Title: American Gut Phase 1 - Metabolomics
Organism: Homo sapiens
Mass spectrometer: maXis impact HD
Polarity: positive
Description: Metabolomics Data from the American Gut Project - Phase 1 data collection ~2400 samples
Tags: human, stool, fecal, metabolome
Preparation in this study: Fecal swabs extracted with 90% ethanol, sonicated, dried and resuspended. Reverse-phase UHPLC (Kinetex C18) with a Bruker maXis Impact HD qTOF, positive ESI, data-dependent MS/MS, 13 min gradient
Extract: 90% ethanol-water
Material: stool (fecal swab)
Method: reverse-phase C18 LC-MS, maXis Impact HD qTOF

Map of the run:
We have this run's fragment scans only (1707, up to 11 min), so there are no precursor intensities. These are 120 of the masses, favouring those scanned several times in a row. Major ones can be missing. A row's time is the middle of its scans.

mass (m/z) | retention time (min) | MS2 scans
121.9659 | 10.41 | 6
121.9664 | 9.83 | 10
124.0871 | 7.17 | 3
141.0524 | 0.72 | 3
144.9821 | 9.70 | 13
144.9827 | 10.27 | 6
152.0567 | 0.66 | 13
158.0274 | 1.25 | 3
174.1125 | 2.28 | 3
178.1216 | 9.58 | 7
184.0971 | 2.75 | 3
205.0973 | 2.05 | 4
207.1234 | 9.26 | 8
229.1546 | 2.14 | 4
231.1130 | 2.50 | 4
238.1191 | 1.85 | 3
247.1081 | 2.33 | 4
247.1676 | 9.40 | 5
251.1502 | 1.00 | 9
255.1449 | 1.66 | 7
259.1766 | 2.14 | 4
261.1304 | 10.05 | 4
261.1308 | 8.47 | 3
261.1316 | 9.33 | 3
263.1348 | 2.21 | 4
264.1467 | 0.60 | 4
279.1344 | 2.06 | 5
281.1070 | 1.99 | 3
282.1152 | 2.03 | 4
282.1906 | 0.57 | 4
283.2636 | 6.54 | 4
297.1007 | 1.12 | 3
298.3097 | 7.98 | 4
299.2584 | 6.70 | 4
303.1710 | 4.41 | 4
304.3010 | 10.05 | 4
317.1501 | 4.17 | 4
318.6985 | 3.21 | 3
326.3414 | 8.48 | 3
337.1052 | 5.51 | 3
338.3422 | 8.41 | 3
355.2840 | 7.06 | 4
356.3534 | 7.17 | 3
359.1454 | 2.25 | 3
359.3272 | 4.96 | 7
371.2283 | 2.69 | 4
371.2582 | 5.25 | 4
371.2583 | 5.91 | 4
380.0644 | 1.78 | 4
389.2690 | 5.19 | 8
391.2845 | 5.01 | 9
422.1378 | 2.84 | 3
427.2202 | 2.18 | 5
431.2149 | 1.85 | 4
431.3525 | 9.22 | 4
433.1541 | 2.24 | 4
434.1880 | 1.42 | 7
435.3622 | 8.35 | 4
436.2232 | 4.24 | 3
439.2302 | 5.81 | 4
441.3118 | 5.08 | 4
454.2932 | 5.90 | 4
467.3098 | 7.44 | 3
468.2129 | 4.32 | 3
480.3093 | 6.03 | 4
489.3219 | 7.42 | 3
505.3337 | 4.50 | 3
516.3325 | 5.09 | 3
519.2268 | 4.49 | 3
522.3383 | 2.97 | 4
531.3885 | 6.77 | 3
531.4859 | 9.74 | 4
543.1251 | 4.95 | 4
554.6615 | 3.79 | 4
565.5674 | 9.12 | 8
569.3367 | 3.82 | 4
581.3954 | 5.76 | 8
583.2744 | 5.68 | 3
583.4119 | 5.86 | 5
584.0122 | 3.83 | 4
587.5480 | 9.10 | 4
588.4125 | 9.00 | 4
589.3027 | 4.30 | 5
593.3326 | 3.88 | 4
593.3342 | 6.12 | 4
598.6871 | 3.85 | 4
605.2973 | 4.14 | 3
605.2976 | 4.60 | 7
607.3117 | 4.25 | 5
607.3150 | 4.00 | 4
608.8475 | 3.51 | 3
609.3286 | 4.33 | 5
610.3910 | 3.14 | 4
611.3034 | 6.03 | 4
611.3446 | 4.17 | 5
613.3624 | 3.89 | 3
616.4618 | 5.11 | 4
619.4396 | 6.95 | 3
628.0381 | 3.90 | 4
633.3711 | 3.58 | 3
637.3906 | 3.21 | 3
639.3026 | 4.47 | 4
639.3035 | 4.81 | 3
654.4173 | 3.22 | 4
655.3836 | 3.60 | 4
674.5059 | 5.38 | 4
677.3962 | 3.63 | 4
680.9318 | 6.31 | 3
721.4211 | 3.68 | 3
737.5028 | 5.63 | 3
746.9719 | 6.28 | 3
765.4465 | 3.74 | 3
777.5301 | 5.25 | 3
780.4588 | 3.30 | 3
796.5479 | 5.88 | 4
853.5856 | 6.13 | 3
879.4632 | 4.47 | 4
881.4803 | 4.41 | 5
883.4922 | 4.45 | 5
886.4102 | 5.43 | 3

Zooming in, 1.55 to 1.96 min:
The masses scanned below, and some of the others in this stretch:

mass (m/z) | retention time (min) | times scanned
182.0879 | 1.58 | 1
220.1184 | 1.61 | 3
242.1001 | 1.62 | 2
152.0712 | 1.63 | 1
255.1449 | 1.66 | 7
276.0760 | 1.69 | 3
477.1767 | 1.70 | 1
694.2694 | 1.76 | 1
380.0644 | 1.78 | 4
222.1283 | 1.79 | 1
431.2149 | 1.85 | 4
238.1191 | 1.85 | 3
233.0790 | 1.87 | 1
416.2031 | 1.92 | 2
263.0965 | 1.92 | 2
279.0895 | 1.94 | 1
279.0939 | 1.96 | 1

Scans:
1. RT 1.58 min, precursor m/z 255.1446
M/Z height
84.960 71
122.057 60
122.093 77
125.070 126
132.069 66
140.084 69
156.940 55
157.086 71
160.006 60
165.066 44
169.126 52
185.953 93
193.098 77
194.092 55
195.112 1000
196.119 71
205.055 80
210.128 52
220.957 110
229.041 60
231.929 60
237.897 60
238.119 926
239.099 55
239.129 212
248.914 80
C11H19N4O3+; most likely C11H18N4O3 as [M+H]+. No structure assigned. A better scan would help confirm this.
Possible structures for C11H18N4O3 [M+H]+ (probability): NC(=O)NCCCC1NC(=O)C2CCCN2C1=O (in silico): 16%; not listed: 84%
Peak formulas, by exact mass: 238.119 C11H16N3O3+ loss of NH3; 195.112 C10H15N2O2+ loss of CH4N2O; 194.092 C9H12N3O2+ loss of C2H7NO; 193.098 C10H13N2O2+ loss of CH6N2O; 165.066 C8H9N2O2+ loss of C3H10N2O; 157.086 C8H13O3+ loss of C3H6N4; 122.093 C3H12N3O2+

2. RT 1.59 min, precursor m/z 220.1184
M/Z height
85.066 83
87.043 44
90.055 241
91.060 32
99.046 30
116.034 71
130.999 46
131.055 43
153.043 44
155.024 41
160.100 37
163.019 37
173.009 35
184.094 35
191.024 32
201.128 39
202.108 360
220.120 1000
Losses from the precursor: H2O to 202.108. Candidate ion formulas, none certain: C9H18NO5+ 0.81. Top candidate: [M+H]+ of C9H17NO5. If C9H18NO5+: assigned ions: 202.108 C9H16NO4+, 116.034 C4H6NO3+, 90.055 C3H8NO2+, 85.066 C5H9O+. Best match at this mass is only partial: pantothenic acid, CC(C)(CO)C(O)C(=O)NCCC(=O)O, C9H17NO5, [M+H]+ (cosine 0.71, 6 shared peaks).

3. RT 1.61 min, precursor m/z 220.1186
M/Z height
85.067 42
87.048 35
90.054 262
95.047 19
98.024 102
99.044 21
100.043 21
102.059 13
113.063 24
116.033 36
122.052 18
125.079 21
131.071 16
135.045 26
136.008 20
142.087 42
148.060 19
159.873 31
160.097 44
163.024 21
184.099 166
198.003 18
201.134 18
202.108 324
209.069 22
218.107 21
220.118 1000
Composition C9H18NO5+; not identified further. A better scan would help confirm this.

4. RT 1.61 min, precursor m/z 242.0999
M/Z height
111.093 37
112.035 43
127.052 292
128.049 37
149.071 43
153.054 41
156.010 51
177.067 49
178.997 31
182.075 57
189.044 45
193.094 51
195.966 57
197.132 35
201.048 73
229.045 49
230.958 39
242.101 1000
Composition C9H17NNaO5+; not identified further. This ion alone may not settle the call.

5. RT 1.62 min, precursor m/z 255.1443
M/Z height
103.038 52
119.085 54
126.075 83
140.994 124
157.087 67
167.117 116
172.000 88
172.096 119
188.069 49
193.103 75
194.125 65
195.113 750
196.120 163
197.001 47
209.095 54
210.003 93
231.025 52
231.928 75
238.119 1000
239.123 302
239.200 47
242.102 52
Ion formula probably C11H19N4O3+. A better scan would help confirm this.
Possible structures for C11H18N4O3 [M+H]+ (probability): NC(=O)NCCCC1NC(=O)C2CCCN2C1=O (in silico): 12%; not listed: 88%
Peak formulas, by exact mass: 238.119 C11H16N3O3+ loss of NH3; 195.113 C10H15N2O2+ loss of CH4N2O; 167.117 C9H15N2O+ loss of C2H4N2O2; 119.085 C9H11+

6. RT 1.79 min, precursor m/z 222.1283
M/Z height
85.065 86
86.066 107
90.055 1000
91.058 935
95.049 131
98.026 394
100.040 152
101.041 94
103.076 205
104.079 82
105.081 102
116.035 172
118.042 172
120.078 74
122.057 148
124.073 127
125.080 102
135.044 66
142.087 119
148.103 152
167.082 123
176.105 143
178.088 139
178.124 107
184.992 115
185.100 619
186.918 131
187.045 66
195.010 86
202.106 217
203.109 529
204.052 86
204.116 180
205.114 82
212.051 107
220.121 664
Low-mass fragments fit 103.076 C5H11O2+, 90.055 C3H8NO2+, 85.065 C5H9O+. No confident formula. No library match.

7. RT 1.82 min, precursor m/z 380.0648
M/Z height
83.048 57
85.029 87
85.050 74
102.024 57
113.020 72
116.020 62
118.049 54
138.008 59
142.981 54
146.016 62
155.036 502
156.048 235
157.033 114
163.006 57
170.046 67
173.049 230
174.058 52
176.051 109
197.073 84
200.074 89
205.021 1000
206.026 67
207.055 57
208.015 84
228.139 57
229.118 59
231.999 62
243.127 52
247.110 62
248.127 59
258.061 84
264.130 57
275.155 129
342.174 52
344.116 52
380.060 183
No confident formula. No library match.

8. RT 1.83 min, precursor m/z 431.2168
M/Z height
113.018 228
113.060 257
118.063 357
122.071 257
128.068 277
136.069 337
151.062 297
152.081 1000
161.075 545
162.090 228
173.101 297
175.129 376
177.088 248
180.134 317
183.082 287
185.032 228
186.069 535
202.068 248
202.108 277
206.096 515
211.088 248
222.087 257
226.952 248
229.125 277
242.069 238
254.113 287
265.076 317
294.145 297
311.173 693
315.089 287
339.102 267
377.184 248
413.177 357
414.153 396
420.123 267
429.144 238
Losses from the precursor: 3 H2O to 377.184. Low-mass fragments fit 113.060 C6H9O2+. No confident formula. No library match.

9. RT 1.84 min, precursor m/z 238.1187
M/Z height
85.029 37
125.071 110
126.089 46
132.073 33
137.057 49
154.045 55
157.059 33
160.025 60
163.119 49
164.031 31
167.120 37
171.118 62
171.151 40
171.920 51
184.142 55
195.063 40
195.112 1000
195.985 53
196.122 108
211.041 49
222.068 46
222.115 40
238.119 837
Ion formula probably C11H16N3O3+. This ion alone may not settle the call.
Peak formulas, by exact mass: 238.119 precursor; 195.112 C10H15N2O2+ loss of HNCO; 125.071 C6H9N2O+

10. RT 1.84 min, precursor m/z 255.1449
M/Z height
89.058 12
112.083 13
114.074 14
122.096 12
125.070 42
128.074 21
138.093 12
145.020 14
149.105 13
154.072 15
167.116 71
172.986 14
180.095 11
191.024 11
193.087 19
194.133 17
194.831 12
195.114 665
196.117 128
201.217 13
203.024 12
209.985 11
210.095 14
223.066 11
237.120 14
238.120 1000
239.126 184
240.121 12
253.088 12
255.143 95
Ion formula probably C11H19N4O3+. A better scan would help confirm this.

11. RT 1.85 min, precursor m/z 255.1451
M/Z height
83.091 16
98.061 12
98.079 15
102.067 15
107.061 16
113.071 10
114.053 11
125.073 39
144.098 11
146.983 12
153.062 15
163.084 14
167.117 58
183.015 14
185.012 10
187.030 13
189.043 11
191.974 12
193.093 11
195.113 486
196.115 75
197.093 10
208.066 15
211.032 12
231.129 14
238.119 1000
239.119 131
Ion formula probably C11H19N4O3+. A better scan would help confirm this.
Peak formulas, by exact mass: 238.119 C11H16N3O3+ loss of NH3; 195.113 C10H15N2O2+ loss of CH4N2O; 167.117 C9H15N2O+ loss of C2H4N2O2

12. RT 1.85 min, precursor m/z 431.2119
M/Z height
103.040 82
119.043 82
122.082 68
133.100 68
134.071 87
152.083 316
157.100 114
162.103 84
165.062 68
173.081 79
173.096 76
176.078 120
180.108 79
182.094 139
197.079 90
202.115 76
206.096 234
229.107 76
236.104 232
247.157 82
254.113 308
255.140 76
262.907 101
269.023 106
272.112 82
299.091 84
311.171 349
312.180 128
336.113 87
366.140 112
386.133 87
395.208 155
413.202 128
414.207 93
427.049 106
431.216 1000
Losses from the precursor: H2O to 413.202. Low-mass fragments fit 162.103 C9H12N3+, 122.082 C4H12NO3+. No confident formula. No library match.

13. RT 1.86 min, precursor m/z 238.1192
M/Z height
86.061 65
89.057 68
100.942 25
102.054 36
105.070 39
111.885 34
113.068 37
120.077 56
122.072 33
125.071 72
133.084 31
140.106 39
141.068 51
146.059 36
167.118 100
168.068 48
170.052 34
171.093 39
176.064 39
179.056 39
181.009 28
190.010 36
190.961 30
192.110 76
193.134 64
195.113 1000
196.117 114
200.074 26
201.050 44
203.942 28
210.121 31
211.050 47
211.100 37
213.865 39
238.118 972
Losses from the precursor: HNCO to 195.113. Low-mass fragments fit 167.118 C9H15N2O+, 125.071 C6H9N2O+. Candidate ion formulas, none certain: C11H16N3O3+ 0.29. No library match.

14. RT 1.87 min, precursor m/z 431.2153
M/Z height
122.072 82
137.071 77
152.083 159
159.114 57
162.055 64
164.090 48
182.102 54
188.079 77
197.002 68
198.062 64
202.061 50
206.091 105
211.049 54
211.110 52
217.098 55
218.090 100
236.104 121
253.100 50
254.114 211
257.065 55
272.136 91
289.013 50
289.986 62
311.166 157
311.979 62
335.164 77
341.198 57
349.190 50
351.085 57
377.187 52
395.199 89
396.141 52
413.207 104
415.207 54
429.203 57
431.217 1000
Low-mass fragments fit 137.071 C7H9N2O+, 122.072 C6H8N3+. No confident formula. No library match.

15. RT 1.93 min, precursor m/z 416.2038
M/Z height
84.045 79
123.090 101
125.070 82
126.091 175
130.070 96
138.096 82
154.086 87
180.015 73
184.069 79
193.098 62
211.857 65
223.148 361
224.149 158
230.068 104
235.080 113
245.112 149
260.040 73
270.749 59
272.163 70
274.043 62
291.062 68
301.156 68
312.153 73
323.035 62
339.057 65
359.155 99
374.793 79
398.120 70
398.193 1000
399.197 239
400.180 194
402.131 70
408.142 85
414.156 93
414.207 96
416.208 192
Losses from the precursor: H2O to 398.193. Low-mass fragments fit 154.086 C8H12NO2+, 126.091 C7H12NO+. Candidate ion formulas, none certain: C18H30N3O8+ 0.10. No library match.

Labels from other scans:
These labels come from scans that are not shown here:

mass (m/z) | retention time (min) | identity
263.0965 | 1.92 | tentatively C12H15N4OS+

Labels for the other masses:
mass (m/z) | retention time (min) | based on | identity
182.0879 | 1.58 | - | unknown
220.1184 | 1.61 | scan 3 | probably C9H18NO5+
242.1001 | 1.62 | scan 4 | probably C9H17NNaO5+
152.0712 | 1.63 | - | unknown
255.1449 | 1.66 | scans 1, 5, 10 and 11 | probably C11H18N4O3 [M+H]+
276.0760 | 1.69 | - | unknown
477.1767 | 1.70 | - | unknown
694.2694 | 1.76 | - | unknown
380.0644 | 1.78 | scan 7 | unknown
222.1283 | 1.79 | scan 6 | unknown
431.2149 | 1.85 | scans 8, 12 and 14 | unknown
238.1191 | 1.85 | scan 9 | tentatively C11H16N3O3+
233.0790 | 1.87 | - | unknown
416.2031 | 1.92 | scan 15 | unknown
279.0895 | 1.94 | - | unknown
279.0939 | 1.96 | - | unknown